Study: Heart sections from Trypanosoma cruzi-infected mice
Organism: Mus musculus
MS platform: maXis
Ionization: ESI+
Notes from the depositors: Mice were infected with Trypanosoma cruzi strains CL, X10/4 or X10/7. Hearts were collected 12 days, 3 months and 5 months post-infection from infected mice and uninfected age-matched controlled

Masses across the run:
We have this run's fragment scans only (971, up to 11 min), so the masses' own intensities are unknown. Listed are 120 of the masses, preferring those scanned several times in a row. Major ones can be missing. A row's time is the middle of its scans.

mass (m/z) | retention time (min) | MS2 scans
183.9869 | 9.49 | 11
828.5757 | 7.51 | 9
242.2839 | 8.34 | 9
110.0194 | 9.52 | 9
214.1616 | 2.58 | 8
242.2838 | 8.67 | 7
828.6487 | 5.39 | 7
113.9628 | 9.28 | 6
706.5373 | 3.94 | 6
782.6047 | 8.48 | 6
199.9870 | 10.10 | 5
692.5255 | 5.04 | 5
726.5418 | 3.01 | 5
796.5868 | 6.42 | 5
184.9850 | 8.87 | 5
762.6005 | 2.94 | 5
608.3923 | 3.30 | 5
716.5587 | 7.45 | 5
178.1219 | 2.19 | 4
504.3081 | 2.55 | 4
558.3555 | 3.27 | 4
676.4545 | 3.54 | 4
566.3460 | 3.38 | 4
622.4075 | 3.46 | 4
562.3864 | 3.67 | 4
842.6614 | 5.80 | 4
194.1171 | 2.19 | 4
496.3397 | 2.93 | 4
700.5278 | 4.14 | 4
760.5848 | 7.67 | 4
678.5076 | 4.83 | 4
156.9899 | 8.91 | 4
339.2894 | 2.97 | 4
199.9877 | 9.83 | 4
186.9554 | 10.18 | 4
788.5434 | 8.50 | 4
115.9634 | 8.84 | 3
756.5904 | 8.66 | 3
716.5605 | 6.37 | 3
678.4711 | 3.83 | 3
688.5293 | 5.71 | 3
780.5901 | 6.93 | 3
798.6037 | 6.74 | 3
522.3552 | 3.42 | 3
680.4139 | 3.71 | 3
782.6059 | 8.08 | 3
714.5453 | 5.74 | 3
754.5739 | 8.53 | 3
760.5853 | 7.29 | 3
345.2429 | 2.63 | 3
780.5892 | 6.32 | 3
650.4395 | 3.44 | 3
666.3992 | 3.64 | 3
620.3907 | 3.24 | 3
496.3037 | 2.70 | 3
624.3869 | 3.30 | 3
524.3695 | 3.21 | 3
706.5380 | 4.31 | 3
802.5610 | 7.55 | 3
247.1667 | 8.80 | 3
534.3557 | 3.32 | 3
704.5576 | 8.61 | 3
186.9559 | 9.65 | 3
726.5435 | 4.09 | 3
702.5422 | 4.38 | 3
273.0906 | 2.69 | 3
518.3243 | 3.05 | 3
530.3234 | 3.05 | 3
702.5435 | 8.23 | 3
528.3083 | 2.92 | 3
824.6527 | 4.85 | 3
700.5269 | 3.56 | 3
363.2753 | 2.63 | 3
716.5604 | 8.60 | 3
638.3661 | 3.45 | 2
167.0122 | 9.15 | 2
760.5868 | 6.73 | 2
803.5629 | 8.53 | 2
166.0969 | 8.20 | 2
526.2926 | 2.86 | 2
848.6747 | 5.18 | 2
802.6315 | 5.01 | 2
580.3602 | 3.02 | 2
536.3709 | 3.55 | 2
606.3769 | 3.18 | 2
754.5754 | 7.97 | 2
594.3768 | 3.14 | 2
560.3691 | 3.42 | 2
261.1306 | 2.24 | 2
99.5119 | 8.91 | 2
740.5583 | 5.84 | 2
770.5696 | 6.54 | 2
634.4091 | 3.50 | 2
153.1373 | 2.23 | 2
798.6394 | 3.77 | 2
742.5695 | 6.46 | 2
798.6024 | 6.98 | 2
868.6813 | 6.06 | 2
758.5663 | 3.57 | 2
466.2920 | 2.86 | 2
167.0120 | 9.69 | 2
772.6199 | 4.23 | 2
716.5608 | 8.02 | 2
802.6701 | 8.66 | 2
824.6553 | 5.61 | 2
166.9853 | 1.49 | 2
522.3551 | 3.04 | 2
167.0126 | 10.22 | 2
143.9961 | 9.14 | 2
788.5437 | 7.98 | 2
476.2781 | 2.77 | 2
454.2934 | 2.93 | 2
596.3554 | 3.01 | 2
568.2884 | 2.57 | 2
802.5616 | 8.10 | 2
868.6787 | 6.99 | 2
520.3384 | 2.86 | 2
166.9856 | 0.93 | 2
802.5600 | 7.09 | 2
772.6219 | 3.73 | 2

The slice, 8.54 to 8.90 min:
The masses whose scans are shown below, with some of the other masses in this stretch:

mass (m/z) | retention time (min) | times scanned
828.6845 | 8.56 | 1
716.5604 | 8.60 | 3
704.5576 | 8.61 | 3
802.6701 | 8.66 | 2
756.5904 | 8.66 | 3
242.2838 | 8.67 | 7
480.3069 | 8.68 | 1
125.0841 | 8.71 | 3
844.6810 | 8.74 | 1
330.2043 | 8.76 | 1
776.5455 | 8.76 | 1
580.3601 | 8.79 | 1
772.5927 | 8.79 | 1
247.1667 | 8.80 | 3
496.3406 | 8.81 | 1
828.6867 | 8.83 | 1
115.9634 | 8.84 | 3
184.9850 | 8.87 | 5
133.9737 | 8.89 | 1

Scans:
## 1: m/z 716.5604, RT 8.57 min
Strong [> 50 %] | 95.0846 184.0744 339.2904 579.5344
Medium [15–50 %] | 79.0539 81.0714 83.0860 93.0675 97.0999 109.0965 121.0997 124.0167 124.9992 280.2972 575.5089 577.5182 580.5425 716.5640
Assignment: Best ion formula, uncertain: C40H79NO7P+.
Assigned peaks: 579.5344 = C37H71O4+ | 577.5182 = C37H69O4+ | 575.5089 = C34H72O4P+ | 339.2904 = C24H37N+• | 280.2972 = C19H38N+ | 121.0997 = C9H13+ | 97.0999 = C7H13+ | 95.0846 = C7H11+ | 83.0860 = C6H11+ | 79.0539 = C6H7+

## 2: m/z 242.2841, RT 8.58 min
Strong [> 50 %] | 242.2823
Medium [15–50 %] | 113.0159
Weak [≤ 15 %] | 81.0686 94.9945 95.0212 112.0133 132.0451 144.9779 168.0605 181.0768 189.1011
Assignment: Best ion formula, uncertain: C16H36N+.

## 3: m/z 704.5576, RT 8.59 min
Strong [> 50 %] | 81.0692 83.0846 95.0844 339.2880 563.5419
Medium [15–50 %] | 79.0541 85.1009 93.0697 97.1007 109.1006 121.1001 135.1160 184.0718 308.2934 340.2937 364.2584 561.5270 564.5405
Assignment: The ion is C39H79NO7P+. Likely class: Glycerophospholipids.
Assigned peaks: 339.2880 = C21H39O3+ | 308.2934 = C20H38NO+ | 135.1160 = C10H15+ | 121.1001 = C9H13+ | 109.1006 = C8H13+ | 97.1007 = C7H13+ | 95.0844 = C7H11+ | 93.0697 = C7H9+ | 85.1009 = C6H13+ | 83.0846 = C6H11+ | 81.0692 = C6H9+ | 79.0541 = C6H7+

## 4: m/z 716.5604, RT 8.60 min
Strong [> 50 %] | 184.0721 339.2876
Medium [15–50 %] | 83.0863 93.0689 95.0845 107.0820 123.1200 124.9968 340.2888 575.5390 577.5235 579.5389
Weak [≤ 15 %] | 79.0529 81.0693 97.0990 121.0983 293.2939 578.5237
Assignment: Best ion formula, uncertain: C40H79NO7P+.
Assigned peaks: 578.5237 = C33H73NO4P+ | 577.5235 = C34H74O4P+ | 575.5390 = C38H71O3+ | 339.2876 = C21H39O3+ | 95.0845 = C7H11+ | 93.0689 = C7H9+ | 81.0693 = C6H9+ | 79.0529 = C6H7+

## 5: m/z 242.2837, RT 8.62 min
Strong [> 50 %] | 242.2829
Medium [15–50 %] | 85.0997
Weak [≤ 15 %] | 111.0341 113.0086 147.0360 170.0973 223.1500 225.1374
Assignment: The ion is C16H36N+.

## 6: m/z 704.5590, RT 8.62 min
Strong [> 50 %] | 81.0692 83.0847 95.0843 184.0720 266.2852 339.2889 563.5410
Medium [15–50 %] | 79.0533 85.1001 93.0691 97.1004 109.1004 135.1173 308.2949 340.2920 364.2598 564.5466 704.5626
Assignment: The ion is C39H79NO7P+. Likely class: Glycerophospholipids.
Assigned peaks: 339.2889 = C21H39O3+ | 308.2949 = C20H38NO+ | 109.1004 = C8H13+ | 97.1004 = C7H13+ | 95.0843 = C7H11+ | 93.0691 = C7H9+ | 85.1001 = C6H13+ | 83.0847 = C6H11+ | 81.0692 = C6H9+ | 79.0533 = C6H7+

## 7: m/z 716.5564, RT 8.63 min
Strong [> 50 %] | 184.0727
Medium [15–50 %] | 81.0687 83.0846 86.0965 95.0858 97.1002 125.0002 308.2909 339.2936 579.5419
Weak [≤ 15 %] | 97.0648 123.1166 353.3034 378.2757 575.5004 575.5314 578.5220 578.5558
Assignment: Best ion formula, uncertain: C40H79NO7P+.
Assigned peaks: 578.5220 = C33H73NO4P+ | 575.5004 = C37H67O4+ | 353.3034 = C22H41O3+ | 308.2909 = C20H38NO+ | 123.1166 = C9H15+ | 97.1002 = C7H13+ | 97.0648 = C6H9O+ | 95.0858 = C7H11+ | 86.0965 = C5H12N+ | 83.0846 = C6H11+ | 81.0687 = C6H9+

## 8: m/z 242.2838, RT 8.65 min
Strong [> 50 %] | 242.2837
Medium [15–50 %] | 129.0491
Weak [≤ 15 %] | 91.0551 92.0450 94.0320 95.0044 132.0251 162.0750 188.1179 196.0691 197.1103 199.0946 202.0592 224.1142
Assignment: Best ion formula, uncertain: C16H36N+.

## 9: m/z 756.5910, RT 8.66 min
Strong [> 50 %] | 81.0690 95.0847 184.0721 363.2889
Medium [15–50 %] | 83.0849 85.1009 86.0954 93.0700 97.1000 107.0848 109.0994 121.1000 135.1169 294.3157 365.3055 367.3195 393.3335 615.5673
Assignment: The ion is C43H83NO7P+. Likely class: Glycerophospholipids.
Assigned peaks: 615.5673 = C41H75O3+ | 393.3335 = C25H45O3+ | 367.3195 = C23H43O3+ | 294.3157 = C20H40N+ | 135.1169 = C10H15+ | 121.1000 = C9H13+ | 109.0994 = C8H13+ | 107.0848 = C8H11+ | 97.1000 = C7H13+ | 95.0847 = C7H11+ | 93.0700 = C7H9+ | 86.0954 = C5H12N+ | 85.1009 = C6H13+ | 83.0849 = C6H11+ | 81.0690 = C6H9+

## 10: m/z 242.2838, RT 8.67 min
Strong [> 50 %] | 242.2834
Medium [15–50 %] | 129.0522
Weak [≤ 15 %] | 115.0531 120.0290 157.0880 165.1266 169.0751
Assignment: Best ion formula, uncertain: C16H36N+.

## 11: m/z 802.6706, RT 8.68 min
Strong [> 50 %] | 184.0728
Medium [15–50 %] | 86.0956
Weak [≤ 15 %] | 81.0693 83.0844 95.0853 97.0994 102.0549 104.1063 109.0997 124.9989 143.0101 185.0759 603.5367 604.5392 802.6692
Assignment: Lipid: PC O-38:1 (C46H92NO7P, [M+H]+).
Assigned peaks: 802.6692 = C46H93NO7P+ precursor | 86.0956 = C5H12N+

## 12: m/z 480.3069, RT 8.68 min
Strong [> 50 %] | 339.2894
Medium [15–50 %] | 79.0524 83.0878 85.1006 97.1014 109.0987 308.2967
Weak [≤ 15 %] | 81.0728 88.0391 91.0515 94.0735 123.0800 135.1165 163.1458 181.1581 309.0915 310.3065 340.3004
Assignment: [M+H]+ of LPE 18:1, C23H46NO7P (rule-based lipid annotation).
Assigned peaks: 339.2894 = C21H39O3+ | 310.3065 = C20H40NO+ | 181.1581 = C12H21O+ | 163.1458 = C12H19+ | 135.1165 = C10H15+ | 123.0800 = C8H11O+ | 97.1014 = C7H13+ | 88.0391 = C3H6NO2+ | 85.1006 = C6H13+

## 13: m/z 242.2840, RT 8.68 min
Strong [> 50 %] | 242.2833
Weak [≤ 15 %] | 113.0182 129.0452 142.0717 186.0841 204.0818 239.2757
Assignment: Best ion formula, uncertain: C16H36N+.

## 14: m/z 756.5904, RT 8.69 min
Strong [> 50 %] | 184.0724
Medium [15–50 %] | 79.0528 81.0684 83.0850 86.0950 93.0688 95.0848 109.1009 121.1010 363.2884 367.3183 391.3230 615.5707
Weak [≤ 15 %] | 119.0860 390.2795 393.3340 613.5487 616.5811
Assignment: The ion is C43H83NO7P+.
Assigned peaks: 615.5707 = C41H75O3+ | 613.5487 = C41H73O3+ | 393.3340 = C25H45O3+ | 391.3230 = C28H41N+• | 367.3183 = C23H43O3+ | 363.2884 = C23H39O3+ | 121.1010 = C9H13+ | 109.1009 = C8H13+ | 95.0848 = C7H11+ | 93.0688 = C7H9+ | 86.0950 = C5H12N+ | 83.0850 = C6H11+ | 81.0684 = C6H9+ | 79.0528 = C6H7+

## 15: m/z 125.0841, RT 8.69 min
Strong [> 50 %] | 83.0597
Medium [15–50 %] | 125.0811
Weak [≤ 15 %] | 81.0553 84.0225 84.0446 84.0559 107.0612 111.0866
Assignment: By mass alone: 84.0446 C4H6NO+. Formula: undetermined. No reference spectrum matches.

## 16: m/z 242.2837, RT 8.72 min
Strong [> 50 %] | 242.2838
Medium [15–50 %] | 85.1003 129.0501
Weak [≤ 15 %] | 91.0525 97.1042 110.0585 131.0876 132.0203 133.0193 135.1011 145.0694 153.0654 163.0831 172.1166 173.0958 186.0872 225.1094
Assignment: The ion is C16H36N+.

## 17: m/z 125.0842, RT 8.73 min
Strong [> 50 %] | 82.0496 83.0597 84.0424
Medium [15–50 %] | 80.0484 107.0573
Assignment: By mass alone: 80.0484 C5H6N+. Formula: undetermined. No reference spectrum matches.

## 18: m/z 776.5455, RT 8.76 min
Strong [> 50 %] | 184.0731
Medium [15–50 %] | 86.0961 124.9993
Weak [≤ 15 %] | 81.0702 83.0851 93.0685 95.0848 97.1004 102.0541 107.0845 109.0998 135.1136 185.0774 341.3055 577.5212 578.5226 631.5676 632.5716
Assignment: A weak lead: PS 35:1, C41H78NO10P, [M+H]+.
Assigned peaks: 102.0541 = C4H8NO2+ | 95.0848 = C7H11+ | 86.0961 = C5H12N+ | 83.0851 = C6H11+ | 81.0702 = C6H9+

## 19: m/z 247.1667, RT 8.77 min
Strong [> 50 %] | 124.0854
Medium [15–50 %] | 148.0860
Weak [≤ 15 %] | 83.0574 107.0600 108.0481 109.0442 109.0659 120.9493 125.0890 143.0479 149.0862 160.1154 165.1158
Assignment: The ion is C12H19N6+. This scan alone may not settle the call.
Assigned peaks: 148.0860 = C8H10N3+ (C4H9N3 lost) | 124.0854 = C6H10N3+

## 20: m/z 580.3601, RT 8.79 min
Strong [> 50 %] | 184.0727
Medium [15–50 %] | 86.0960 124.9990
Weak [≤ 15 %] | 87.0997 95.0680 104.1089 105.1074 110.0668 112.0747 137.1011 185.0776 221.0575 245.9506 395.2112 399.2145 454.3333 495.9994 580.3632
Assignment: Ion C28H55NO9P+, likely [M+H]+ of C28H54NO9P; structure open. Likely class: Glycerophospholipids.
Assigned peaks: 580.3632 = C28H55NO9P+ precursor | 86.0960 = C5H12N+

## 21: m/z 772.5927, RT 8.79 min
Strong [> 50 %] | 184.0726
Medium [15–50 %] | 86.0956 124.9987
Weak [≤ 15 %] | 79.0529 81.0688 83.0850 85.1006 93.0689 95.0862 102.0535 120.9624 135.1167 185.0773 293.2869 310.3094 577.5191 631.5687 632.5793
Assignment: By mass alone: 86.0956 C5H12N+, 81.0688 C6H9+. Formula: undetermined. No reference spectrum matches.

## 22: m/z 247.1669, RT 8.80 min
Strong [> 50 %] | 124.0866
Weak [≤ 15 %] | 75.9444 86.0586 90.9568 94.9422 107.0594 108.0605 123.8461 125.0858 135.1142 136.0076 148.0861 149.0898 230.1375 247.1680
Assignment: Best ion formula, uncertain: C12H19N6+.
Assigned peaks: 148.0861 = C8H10N3+ (C4H9N3 lost) | 124.0866 = C6H10N3+ | 107.0594 = C6H7N2+

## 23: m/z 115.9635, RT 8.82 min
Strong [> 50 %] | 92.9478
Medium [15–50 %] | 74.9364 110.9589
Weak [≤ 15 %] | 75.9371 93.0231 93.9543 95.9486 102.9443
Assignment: Likely inorganic or metal-containing ion.

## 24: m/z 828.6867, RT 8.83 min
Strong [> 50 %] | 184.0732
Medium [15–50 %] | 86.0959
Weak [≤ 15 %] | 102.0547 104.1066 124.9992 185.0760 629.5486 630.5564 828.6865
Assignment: [M+H]+ of PC O-40:2, C48H94NO7P (rule-based lipid annotation). Only the total of carbons and double bonds is known.
Assigned peaks: 828.6865 = C48H95NO7P+ precursor | 86.0959 = C5H12N+

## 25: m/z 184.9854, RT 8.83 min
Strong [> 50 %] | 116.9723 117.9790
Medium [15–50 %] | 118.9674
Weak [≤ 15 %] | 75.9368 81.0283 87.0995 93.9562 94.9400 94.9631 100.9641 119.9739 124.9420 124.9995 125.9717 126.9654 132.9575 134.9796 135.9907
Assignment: Likely inorganic or metal-containing ion.

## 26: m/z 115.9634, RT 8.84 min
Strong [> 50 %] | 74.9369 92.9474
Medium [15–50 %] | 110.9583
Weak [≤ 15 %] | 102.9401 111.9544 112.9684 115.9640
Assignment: Likely inorganic or metal-containing ion.

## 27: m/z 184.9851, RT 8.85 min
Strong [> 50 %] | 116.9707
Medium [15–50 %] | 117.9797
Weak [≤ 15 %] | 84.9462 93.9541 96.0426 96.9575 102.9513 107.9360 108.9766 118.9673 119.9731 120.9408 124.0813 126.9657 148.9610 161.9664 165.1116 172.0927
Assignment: Likely inorganic or metal-containing ion.

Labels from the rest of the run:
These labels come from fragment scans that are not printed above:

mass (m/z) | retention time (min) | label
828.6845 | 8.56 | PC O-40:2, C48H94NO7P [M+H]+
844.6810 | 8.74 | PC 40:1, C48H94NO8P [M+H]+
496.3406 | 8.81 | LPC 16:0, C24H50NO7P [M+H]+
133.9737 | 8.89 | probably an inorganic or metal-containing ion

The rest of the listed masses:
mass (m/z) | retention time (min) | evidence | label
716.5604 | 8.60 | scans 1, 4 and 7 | tentatively C40H79NO7P+
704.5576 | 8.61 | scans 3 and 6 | C39H79NO7P+
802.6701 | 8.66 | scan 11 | PC O-38:1, C46H92NO7P [M+H]+
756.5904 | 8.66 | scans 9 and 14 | C43H83NO7P+
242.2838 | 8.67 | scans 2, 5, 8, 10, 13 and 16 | tentatively C16H36N+
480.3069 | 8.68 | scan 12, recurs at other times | LPE 18:1, C23H46NO7P [M+H]+ (perhaps background, or a peak's tail)
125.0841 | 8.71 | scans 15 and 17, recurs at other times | unknown (perhaps background, or a peak's tail)
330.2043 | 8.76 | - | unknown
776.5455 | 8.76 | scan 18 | tentatively PS 35:1, C41H78NO10P [M+H]+
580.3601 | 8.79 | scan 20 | probably C28H54NO9P [M+H]+
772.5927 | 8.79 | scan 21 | unknown
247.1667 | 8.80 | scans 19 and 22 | probably C12H19N6+
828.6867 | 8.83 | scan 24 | PC O-40:2, C48H94NO7P [M+H]+
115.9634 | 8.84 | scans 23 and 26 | probably an inorganic or metal-containing ion
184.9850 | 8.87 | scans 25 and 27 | probably an inorganic or metal-containing ion